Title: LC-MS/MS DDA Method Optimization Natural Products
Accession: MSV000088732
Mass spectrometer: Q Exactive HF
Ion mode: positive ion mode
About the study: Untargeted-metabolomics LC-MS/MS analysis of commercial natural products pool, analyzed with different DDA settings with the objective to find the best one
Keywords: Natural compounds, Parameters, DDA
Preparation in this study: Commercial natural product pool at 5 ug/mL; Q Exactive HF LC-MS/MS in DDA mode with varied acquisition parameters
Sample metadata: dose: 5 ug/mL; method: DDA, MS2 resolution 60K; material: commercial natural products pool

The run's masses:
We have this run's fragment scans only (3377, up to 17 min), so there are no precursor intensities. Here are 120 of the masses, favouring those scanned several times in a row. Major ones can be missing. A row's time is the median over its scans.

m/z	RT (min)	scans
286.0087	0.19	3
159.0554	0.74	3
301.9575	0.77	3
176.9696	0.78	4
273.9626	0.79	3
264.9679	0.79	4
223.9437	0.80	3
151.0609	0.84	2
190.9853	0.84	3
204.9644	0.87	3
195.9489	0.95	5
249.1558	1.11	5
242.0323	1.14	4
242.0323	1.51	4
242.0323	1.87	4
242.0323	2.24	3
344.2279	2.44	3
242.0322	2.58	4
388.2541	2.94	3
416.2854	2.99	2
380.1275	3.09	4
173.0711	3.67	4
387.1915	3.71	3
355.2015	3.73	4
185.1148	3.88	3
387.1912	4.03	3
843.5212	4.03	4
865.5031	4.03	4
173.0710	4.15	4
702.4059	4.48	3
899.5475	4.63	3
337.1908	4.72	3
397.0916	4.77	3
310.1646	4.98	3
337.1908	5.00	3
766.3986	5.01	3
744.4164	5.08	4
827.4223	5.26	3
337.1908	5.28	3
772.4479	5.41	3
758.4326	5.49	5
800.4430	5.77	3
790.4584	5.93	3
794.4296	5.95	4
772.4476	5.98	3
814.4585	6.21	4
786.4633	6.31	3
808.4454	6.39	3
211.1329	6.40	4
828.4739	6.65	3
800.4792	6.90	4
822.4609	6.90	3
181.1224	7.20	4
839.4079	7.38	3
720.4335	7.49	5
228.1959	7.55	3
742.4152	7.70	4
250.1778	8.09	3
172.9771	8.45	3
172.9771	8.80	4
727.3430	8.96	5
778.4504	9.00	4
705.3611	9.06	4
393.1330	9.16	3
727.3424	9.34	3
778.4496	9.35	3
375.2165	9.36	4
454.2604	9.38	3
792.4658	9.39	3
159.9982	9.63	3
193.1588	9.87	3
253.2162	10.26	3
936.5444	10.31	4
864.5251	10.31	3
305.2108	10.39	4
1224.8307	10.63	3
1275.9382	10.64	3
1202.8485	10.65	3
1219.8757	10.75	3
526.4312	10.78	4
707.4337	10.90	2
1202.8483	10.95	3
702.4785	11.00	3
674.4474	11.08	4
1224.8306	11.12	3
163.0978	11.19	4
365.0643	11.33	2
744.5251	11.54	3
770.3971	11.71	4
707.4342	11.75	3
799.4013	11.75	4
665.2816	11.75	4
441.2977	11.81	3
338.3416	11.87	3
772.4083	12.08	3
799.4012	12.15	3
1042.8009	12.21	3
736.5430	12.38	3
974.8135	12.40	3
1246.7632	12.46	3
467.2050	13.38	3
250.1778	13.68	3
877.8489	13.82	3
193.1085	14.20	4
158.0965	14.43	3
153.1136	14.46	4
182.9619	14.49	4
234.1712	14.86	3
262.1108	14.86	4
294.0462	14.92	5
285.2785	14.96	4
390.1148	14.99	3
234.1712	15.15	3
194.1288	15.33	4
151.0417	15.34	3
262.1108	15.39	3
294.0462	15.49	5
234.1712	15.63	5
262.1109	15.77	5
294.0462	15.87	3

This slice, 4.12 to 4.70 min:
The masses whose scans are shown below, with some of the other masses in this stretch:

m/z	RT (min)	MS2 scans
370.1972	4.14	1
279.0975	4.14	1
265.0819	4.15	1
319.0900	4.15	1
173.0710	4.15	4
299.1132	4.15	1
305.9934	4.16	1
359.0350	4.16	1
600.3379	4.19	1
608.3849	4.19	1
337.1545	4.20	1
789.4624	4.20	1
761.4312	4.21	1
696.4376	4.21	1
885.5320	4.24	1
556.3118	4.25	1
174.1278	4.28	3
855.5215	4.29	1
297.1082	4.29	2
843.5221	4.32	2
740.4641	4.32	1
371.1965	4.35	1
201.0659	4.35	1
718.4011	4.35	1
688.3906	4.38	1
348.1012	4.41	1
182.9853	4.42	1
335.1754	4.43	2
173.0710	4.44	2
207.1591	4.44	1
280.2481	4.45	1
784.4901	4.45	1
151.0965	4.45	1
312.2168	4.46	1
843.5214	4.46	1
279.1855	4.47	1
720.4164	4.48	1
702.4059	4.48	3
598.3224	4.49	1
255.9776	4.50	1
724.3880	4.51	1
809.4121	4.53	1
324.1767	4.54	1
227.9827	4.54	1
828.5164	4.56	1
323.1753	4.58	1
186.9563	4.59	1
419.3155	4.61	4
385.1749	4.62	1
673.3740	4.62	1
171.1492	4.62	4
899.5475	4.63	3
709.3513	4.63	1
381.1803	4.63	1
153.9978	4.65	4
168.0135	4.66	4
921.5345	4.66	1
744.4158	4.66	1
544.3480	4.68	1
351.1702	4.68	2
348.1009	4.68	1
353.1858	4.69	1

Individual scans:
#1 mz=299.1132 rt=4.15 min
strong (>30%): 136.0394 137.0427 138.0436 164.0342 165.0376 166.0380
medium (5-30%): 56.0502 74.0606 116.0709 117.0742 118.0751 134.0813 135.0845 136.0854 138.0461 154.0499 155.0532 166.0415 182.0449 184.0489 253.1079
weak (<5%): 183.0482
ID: Small ions: 154.0499 C7H8NO3+, 134.0813 C5H12NO3+, 116.0709 C5H10NO2+.

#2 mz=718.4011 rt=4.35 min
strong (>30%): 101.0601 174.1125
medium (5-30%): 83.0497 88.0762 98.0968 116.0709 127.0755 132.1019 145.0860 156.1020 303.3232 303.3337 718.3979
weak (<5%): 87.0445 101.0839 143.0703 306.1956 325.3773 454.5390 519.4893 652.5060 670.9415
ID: Tentatively COC1C(O)CC(=O)OC(C)C(O)C=CC=CC(O)C(C)CC(CC=O)C1OC1OC(C)C(OC2CC(C)(O)C(O)C(C)O2)C(N(C)C)C1O or a related isomer (C35H59NO14, [M+H]+). Confidence 0.52.
Structure candidates for C35H59NO14 [M+H]+, most likely first:
- 35% COC1C(O)CC(=O)OC(C)C(O)C=CC=CC(O)C(C)CC(CC=O)C1OC1OC(C)C(OC2CC(C)(O)C(O)C(C)O2)C(N(C)C)C1O
- 65% not listed
Assigned peaks:
- 718.3979: C35H60NO14+ (precursor)
- 174.1125: C8H16NO3+
- 156.1020: C8H14NO2+
- 145.0860: C7H13O3+
- 143.0703: C7H11O3+
- 132.1019: C6H14NO2+
- 127.0755: C7H11O2+
- 116.0709: C5H10NO2+
- 101.0601: C5H9O2+
- 98.0968: C6H12N+
- 88.0762: C4H10NO+
- 83.0497: C5H7O+

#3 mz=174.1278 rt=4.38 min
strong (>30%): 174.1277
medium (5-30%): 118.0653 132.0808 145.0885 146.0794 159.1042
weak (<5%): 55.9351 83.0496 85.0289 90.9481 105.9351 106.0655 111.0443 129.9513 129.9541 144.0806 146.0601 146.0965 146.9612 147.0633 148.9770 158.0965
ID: [M+H]+ of C12H15N, probably 2,2,4-Trimethyl-1,2-dihydroquinoline, CC1=CC(C)(C)Nc2ccccc21. Confidence 0.87. Likely class: Quinolines and derivatives.
Structure candidates for C12H15N [M+H]+, most likely first:
- 87% 2,2,4-Trimethyl-1,2-dihydroquinoline, CC1=CC(C)(C)Nc2ccccc21
- 13% not listed
Assigned peaks:
- 174.1277: C12H16N+ (precursor)
- 159.1042: C11H13N+•
- 158.0965: C11H12N+
- 146.0965: C10H12N+
- 145.0885: C10H11N+•
- 144.0806: C10H10N+
- 132.0808: C9H10N+
- 118.0653: C8H8N+
- 106.0655: C7H8N+

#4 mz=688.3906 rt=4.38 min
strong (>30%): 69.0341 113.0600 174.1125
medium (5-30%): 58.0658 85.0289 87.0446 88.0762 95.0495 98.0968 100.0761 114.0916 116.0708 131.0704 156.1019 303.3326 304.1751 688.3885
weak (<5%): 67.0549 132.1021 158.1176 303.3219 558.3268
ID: Likely formula C34H57NO13 ([M+H]+, ion C34H58NO13+). Confidence 0.73.
Assigned peaks:
- 688.3885: C34H58NO13+ (precursor)
- 304.1751: C14H26NO6+
- 174.1125: C8H16NO3+
- 158.1176: C8H16NO2+
- 156.1019: C8H14NO2+
- 131.0704: C6H11O3+
- 116.0708: C5H10NO2+
- 114.0916: C6H12NO+
- 113.0600: C6H9O2+
- 100.0761: C5H10NO+
- 98.0968: C6H12N+
- 95.0495: C6H7O+
- 88.0762: C4H10NO+
- 87.0446: C4H7O2+
- 85.0289: C4H5O2+
- 69.0341: C4H5O+
- 67.0549: C5H7+
- 58.0658: C3H8N+

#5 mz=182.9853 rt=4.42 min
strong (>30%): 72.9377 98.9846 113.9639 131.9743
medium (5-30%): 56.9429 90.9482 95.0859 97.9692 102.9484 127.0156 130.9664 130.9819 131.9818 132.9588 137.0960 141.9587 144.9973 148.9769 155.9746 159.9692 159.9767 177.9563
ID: Likely inorganic or metal-containing ion. Confidence 0.80.

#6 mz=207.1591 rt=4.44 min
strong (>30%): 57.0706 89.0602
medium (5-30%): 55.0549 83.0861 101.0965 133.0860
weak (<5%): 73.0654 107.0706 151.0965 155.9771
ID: Best structure, with high confidence: Triethylene glycol monobutyl ether, CCCCOCCOCCOCCO (C10H22O4, [M+H]+). Confidence 0.91.
Structure candidates for C10H22O4 [M+H]+, most likely first:
- 91% Triethylene glycol monobutyl ether, CCCCOCCOCCOCCO
- 9% not listed
Assigned peaks:
- 133.0860: C6H13O3+
- 101.0965: C6H13O+
- 89.0602: C4H9O2+
- 83.0861: C6H11+
- 57.0706: C4H9+
- 55.0549: C4H7+

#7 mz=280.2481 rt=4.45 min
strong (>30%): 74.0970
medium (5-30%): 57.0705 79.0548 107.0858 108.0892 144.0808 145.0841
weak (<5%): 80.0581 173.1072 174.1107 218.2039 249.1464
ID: Small ions: 79.0548 C6H7+, 74.0970 C4H12N+.

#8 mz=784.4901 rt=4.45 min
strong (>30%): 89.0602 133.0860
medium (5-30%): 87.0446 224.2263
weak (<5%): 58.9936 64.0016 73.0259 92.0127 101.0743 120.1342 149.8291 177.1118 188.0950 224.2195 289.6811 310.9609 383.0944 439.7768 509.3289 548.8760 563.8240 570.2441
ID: [M+NH4]+ of C34H70O18, probably HO-PEG17-OH, OCCOCCOCCOCCOCCOCCOCCOCCOCCOCCOCCOCCOCCOCCOCCOCCOCCO. Confidence 0.84. Likely class: Organooxygen compounds.
Structure candidates for C34H70O18 [M+NH4]+, most likely first:
- 84% HO-PEG17-OH, OCCOCCOCCOCCOCCOCCOCCOCCOCCOCCOCCOCCOCCOCCOCCOCCOCCO
- 16% not listed
Assigned peaks:
- 177.1118: C8H17O4+
- 133.0860: C6H13O3+
- 89.0602: C4H9O2+
- 87.0446: C4H7O2+

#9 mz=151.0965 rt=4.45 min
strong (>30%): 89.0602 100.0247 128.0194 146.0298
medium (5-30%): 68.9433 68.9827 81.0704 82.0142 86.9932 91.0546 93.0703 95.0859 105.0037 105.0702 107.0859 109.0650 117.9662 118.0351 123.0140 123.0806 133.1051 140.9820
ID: [M+H]+ of C6H14O4, probably Triethylene glycol, OCCOCCOCCO. Much of the strong signal is not assigned to this ion.

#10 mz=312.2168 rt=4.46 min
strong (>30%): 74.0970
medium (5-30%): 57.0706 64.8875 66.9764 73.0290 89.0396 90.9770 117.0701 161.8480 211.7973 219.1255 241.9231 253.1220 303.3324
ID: The ion is C17H30NO4+. This scan alone may not settle the call. Confidence 0.96.
Assigned peaks:
- 117.0701: C9H9+
- 89.0396: C7H5+
- 74.0970: C4H12N+
- 73.0290: C3H5O2+
- 57.0706: C4H9+

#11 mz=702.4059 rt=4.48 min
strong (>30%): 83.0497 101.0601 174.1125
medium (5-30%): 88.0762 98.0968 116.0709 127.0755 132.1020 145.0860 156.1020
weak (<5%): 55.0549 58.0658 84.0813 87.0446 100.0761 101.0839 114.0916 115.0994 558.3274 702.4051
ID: [M+H]+ of C35H59NO13, probably Turimycin, COC1C(O)CC(=O)OC(C)CC=CC=CC(O)C(C)CC(CC=O)C1OC1OC(C)C(OC2CC(C)(O)C(O)C(C)O2)C(N(C)C)C1O. Confidence 0.78. Likely class: Organooxygen compounds.
Structure candidates for C35H59NO13 [M+H]+, most likely first:
- 78% Turimycin, COC1C(O)CC(=O)OC(C)CC=CC=CC(O)C(C)CC(CC=O)C1OC1OC(C)C(OC2CC(C)(O)C(O)C(C)O2)C(N(C)C)C1O
- 22% not listed
Assigned peaks:
- 702.4051: C35H60NO13+ (precursor)
- 558.3274: C28H48NO10+
- 174.1125: C8H16NO3+
- 156.1020: C8H14NO2+
- 145.0860: C7H13O3+
- 132.1020: C6H14NO2+
- 127.0755: C7H11O2+
- 116.0709: C5H10NO2+
- 101.0601: C5H9O2+
- 98.0968: C6H12N+
- 88.0762: C4H10NO+
- 83.0497: C5H7O+

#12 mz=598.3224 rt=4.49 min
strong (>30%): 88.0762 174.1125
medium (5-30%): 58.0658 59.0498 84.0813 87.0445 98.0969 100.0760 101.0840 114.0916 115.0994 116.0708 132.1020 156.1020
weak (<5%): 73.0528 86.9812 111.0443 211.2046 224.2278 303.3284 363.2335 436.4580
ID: Tentatively COC1C(OC(C)=O)CC(=O)OC(C)CC=CC=CC(=O)C(C)CC(CC=O)C1OC1OC(C)C(O)C(N(C)C)C1O or a related isomer (C30H47NO11, [M+H]+). Confidence 0.52. Likely class: Organooxygen compounds.
Structure candidates for C30H47NO11 [M+H]+, most likely first:
- 41% COC1C(OC(C)=O)CC(=O)OC(C)CC=CC=CC(=O)C(C)CC(CC=O)C1OC1OC(C)C(O)C(N(C)C)C1O
- 59% not listed
Assigned peaks:
- 174.1125: C8H16NO3+
- 156.1020: C8H14NO2+
- 132.1020: C6H14NO2+
- 116.0708: C5H10NO2+
- 114.0916: C6H12NO+
- 100.0760: C5H10NO+
- 98.0969: C6H12N+
- 88.0762: C4H10NO+
- 87.0445: C4H7O2+
- 84.0813: C5H10N+
- 59.0498: C3H7O+
- 58.0658: C3H8N+

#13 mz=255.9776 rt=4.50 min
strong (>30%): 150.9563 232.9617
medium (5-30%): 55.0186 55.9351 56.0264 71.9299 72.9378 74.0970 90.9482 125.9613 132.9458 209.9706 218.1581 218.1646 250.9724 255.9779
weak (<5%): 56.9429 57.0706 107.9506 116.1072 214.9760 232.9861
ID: Likely inorganic or metal-containing ion. Confidence 0.80.

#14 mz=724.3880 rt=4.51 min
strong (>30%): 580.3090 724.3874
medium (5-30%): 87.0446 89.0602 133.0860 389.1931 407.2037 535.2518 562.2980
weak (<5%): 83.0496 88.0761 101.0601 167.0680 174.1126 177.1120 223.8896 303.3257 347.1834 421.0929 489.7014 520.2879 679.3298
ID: Comes out with scan 11, and together they fit one molecule, C35H59NO13, as [M+H]+ there and [M+Na]+ here. That would make the ion C35H59NNaO13+.
Structure candidates for C35H59NO13 [M+Na]+, most likely first:
- 49% Turimycin, COC1C(O)CC(=O)OC(C)CC=CC=CC(O)C(C)CC(CC=O)C1OC1OC(C)C(OC2CC(C)(O)C(O)C(C)O2)C(N(C)C)C1O
- 4% COC1C(O)CC(=O)OC(C)CC=CC=CC(O)C(C)CC(C(C)=O)C1OC1OC(C)C(OC2CC(C)(O)C(O)C(C)O2)C(N(C)C)C1O
- 47% not listed
Assigned peaks:
- 724.3874: C35H59NNaO13+ (precursor)
- 679.3298: C33H52NaO13+
- 580.3090: C28H47NNaO10+
- 562.2980: C28H45NNaO9+
- 535.2518: C26H40NaO10+
- 520.2879: C26H43NNaO8+
- 407.2037: C20H32NaO7+
- 389.1931: C20H30NaO6+
- 177.1120: C8H17O4+
- 174.1126: C8H16NO3+
- 167.0680: C7H12NaO3+
- 133.0860: C6H13O3+
- 89.0602: C4H9O2+
- 88.0761: C4H10NO+
- 87.0446: C4H7O2+

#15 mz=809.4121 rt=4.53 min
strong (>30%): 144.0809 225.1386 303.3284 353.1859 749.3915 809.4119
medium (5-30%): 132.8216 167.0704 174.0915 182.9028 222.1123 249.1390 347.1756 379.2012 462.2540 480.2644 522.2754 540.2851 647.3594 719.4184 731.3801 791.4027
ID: Likely formula C46H56N4O9 ([M+H]+, ion C46H57N4O9+). Confidence 0.96.
Structure candidates for C46H56N4O9 [M+H]+, most likely first:
- 19% Leurosine, CCC12CN3CCc4c([nH]c5ccccc45)C(C(=O)OC)(c4cc5c(cc4OC)N(C)C4C(O)(C(=O)OC)C(OC(C)=O)C6(CC)C=CCN7CCC54C76)CC(C3)C1O2
- 5% C=CC1(O)CC2CN(CCc3c([nH]c4ccccc34)C(C(=O)OC)(c3cc4c(cc3OC)N(C)C3C(O)(C(=O)OC)C(OC(C)=O)C5(CC)C=CCN6CCC43C65)C2)C1
- 4% CCC1(O)CC2CC(C(=O)OC)(c3cc4c(cc3OC)N(C)C3C(O)(C(=O)OC)C(OC(C)=O)C5(CC)C=CCN6CCC43C65)n3c4c(c5ccccc53)CCN(C1)C42
- 3% Catharanthamine, CCC12CC3CN(CCc4c([nH]c5ccccc45)C(C(=O)OC)(c4cc5c(cc4OC)N(C)C4C(O)(C(=O)OC)C(OC(C)=O)C6(CC)C=CCN7CCC54C76)C3O1)C2
- 69% not listed
Assigned peaks:
- 809.4119: C46H57N4O9+ (precursor)
- 791.4027: C46H55N4O8+
- 749.3915: C44H53N4O7+
- 731.3801: C44H51N4O6+
- 719.4184: C44H55N4O5+
- 647.3594: C40H47N4O4+
- 540.2851: C33H38N3O4+
- 522.2754: C33H36N3O3+
- 480.2644: C31H34N3O2+
- 462.2540: C31H32N3O+
- 379.2012: C23H27N2O3+
- 353.1859: C21H25N2O3+
- 347.1756: C22H23N2O2+
- 249.1390: C17H17N2+
- 225.1386: C15H17N2+
- 222.1123: C12H16NO3+
- 174.0915: C11H12NO+
- 167.0704: C9H11O3+
- 144.0809: C10H10N+

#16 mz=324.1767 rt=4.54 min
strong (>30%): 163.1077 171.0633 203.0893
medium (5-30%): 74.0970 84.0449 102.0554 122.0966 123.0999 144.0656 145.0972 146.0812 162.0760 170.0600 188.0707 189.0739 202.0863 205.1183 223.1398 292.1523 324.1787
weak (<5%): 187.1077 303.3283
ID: Tentative composition C12H26N3O7+. Confidence 0.56.
Assigned peaks:
- 324.1787: C12H26N3O7+ (precursor)
- 205.1183: C8H17N2O4+
- 187.1077: C8H15N2O3+
- 171.0633: C6H9N3O3+•
- 170.0600: C11H8NO+
- 163.1077: C6H15N2O3+
- 162.0760: C6H12NO4+
- 146.0812: C6H12NO3+
- 145.0972: C6H13N2O2+
- 144.0656: C6H10NO3+
- 122.0966: C8H12N+
- 102.0554: C4H8NO2+
- 84.0449: C4H6NO+
- 74.0970: C4H12N+

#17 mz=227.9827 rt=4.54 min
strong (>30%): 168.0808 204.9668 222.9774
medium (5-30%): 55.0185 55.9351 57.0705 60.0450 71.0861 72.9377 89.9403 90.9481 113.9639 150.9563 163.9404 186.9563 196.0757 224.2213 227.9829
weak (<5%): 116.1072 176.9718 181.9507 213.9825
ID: Likely inorganic or metal-containing ion. Confidence 0.80.

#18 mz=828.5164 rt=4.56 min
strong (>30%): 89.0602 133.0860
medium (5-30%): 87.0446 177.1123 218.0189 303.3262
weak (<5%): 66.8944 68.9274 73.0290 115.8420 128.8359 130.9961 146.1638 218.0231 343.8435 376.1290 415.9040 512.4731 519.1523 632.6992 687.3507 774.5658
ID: Likely formula C36H74O19 ([M+NH4]+, ion C36H78NO19+). This scan alone may not settle the call. Confidence 0.80.
Structure candidates for C36H74O19 [M+NH4]+, most likely first:
- 34% OCCOCCOCCOCCOCCOCCOCCOCCOCCOCCOCCOCCOCCOCCOCCOCCOCCOCCO
- 66% not listed
Assigned peaks:
- 177.1123: C8H17O4+
- 133.0860: C6H13O3+
- 89.0602: C4H9O2+
- 87.0446: C4H7O2+
- 73.0290: C3H5O2+

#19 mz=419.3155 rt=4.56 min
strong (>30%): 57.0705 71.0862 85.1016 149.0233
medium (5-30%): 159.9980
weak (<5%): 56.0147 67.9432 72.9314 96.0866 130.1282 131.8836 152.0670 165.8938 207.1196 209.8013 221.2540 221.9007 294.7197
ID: Likely formula C26H42O4 ([M+H]+, ion C26H43O4+). Confidence 0.96.
Assigned peaks:
- 149.0233: C8H5O3+
- 85.1016: C6H13+
- 71.0862: C5H11+
- 57.0705: C4H9+

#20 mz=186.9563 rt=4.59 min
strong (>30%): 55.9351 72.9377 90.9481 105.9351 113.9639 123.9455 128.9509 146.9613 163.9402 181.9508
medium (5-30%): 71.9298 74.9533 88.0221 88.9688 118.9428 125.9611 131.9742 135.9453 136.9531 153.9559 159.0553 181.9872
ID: Likely inorganic or metal-containing ion. Confidence 0.80.

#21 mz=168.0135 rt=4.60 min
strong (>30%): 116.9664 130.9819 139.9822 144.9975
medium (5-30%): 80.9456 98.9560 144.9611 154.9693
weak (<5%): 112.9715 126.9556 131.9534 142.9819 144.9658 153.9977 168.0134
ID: Likely inorganic or metal-containing ion. Confidence 0.80.

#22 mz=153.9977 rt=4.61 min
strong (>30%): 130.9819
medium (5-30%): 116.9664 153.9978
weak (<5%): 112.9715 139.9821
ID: Likely inorganic or metal-containing ion. Confidence 0.80.

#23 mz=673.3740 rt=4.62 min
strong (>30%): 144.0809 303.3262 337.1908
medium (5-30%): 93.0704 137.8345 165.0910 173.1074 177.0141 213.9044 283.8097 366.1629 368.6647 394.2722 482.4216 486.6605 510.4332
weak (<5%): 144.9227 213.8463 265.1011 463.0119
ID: [2M+H]+ of C21H24N2O2; best candidate, uncertain: Catharanthine, CCC1=CC2CN3CCc4c([nH]c5ccccc45)C(C(=O)OC)(C2)C13. This ion alone may not settle the call. Confidence 0.66.
Assigned peaks:
- 337.1908: C21H25N2O2+
- 265.1011: C21H13+
- 173.1074: C11H13N2+
- 165.0910: C10H13O2+
- 144.0809: C10H10N+
- 93.0704: C7H9+

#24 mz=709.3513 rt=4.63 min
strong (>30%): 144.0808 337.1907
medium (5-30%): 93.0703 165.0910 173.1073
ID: Small ions: 173.1073 C11H13N2+, 144.0808 C10H10N+, 93.0703 C7H9+.

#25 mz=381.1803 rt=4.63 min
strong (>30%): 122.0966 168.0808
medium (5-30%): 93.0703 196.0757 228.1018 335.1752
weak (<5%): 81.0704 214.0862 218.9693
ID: Likely formula C22H24N2O4 ([M+H]+, ion C22H25N2O4+). Confidence 0.86.
Assigned peaks:
- 335.1752: C21H23N2O2+
- 228.1018: C14H14NO2+
- 196.0757: C13H10NO+
- 168.0808: C12H10N+
- 122.0966: C8H12N+
- 93.0703: C7H9+

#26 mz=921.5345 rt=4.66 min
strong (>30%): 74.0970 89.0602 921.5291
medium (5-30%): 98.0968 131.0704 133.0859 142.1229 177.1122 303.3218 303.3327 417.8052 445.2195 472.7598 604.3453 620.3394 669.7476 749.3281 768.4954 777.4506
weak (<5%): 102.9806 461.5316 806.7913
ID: Small ions: 142.1229 C8H16NO+, 133.0859 C6H13O3+, 131.0704 C6H11O3+, 98.0968 C6H12N+, 89.0602 C4H9O2+.

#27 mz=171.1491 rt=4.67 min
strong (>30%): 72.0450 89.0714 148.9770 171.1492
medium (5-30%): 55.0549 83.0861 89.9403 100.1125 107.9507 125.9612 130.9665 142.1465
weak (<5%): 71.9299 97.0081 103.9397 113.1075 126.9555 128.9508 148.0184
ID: Likely formula C9H18N2O ([M+H]+, ion C9H19N2O+). Confidence 0.87.
Structure candidates for C9H18N2O [M+H]+, most likely first:
- 49% 3-Cyclohexyl-1,1-dimethylurea, CN(C)C(=O)NC1CCCCC1
- 51% not listed
Assigned peaks:
- 171.1492: C9H19N2O+ (precursor)
- 100.1125: C6H14N+
- 89.0714: C3H9N2O+
- 83.0861: C6H11+
- 72.0450: C3H6NO+
- 55.0549: C4H7+

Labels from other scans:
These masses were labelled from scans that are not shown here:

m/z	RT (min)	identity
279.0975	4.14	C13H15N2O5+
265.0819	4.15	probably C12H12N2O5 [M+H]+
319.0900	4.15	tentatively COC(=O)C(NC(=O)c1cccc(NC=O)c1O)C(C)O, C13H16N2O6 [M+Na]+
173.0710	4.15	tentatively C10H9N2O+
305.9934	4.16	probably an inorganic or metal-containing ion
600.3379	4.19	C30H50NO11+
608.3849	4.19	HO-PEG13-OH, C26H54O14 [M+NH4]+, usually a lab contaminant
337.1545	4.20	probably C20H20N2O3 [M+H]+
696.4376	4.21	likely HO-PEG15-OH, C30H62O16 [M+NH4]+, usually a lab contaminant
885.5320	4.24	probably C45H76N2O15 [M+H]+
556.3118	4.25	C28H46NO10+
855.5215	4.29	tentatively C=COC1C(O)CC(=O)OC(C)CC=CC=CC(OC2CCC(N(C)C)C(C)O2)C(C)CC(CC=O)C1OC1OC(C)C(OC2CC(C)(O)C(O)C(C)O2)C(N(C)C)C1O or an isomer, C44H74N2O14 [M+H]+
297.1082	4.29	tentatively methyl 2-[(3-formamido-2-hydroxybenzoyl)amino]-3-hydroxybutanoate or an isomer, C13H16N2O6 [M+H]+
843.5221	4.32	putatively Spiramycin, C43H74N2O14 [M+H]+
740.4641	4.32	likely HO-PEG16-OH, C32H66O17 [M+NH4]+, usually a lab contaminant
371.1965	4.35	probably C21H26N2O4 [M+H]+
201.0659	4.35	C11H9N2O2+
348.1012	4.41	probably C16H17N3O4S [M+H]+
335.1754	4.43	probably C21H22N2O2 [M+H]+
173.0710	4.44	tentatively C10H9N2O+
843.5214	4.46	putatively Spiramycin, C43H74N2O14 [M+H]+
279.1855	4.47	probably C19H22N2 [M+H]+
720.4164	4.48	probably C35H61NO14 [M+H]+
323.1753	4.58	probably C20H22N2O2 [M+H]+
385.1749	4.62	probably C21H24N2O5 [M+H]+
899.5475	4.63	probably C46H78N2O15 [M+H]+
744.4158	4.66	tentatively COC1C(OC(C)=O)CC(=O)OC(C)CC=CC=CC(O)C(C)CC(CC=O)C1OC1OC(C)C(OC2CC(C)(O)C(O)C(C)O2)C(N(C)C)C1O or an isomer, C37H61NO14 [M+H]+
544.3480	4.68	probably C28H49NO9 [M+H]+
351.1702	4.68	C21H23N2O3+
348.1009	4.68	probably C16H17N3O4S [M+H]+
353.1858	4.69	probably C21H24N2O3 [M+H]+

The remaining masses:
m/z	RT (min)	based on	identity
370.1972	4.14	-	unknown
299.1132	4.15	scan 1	unknown
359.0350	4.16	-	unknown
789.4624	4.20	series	probably a PEG-type polymer or detergent, one of a series with steps of C2H4O
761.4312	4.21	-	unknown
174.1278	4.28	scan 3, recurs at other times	likely 2,2,4-Trimethyl-1,2-dihydroquinoline, C12H15N [M+H]+, usually a lab contaminant (perhaps background, or a peak's tail)
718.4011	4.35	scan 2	tentatively COC1C(O)CC(=O)OC(C)C(O)C=CC=CC(O)C(C)CC(CC=O)C1OC1OC(C)C(OC2CC(C)(O)C(O)C(C)O2)C(N(C)C)C1O or an isomer, C35H59NO14 [M+H]+
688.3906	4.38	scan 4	probably C34H57NO13 [M+H]+
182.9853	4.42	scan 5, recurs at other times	probably an inorganic or metal-containing ion (perhaps background, or a peak's tail)
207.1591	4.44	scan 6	Triethylene glycol monobutyl ether, C10H22O4 [M+H]+, usually a lab contaminant
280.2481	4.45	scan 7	unknown
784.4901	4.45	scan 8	likely HO-PEG17-OH, C34H70O18 [M+NH4]+, usually a lab contaminant
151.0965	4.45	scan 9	likely Triethylene glycol, C6H14O4 [M+H]+ (the spectrum may be mixed), usually a lab contaminant
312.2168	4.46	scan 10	probably C17H30NO4+
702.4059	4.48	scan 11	likely Turimycin, C35H59NO13 [M+H]+
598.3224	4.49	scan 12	tentatively COC1C(OC(C)=O)CC(=O)OC(C)CC=CC=CC(=O)C(C)CC(CC=O)C1OC1OC(C)C(O)C(N(C)C)C1O or an isomer, C30H47NO11 [M+H]+
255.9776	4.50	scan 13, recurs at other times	probably an inorganic or metal-containing ion (perhaps background, or a peak's tail)
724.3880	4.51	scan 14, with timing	probably [M+Na]+ of the molecule that gives 702.4059 (likely Turimycin)
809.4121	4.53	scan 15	probably C46H56N4O9 [M+H]+
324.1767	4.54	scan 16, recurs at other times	tentatively C12H26N3O7+ (perhaps background, or a peak's tail)
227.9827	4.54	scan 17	probably an inorganic or metal-containing ion
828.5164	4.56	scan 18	probably C36H74O19 [M+NH4]+, in a PEG-type series, so probably a contaminant
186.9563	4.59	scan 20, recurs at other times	probably an inorganic or metal-containing ion (perhaps background, or a peak's tail)
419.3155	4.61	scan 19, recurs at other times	probably C26H42O4 [M+H]+ (perhaps background, or a peak's tail)
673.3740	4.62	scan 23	tentatively Catharanthine, C21H24N2O2 [2M+H]+
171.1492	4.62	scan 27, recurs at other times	probably C9H18N2O [M+H]+ (perhaps background, or a peak's tail)
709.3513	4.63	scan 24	unknown
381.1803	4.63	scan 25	probably C22H24N2O4 [M+H]+
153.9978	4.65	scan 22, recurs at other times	probably an inorganic or metal-containing ion (perhaps background, or a peak's tail)
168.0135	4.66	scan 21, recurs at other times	probably an inorganic or metal-containing ion (perhaps background, or a peak's tail)
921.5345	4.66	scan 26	unknown

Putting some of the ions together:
- At 4.48 min, 2 masses probably come from one molecule, likely Turimycin (C35H59NO13): 702.4059 [M+H]+ and 724.3880 [M+Na]+.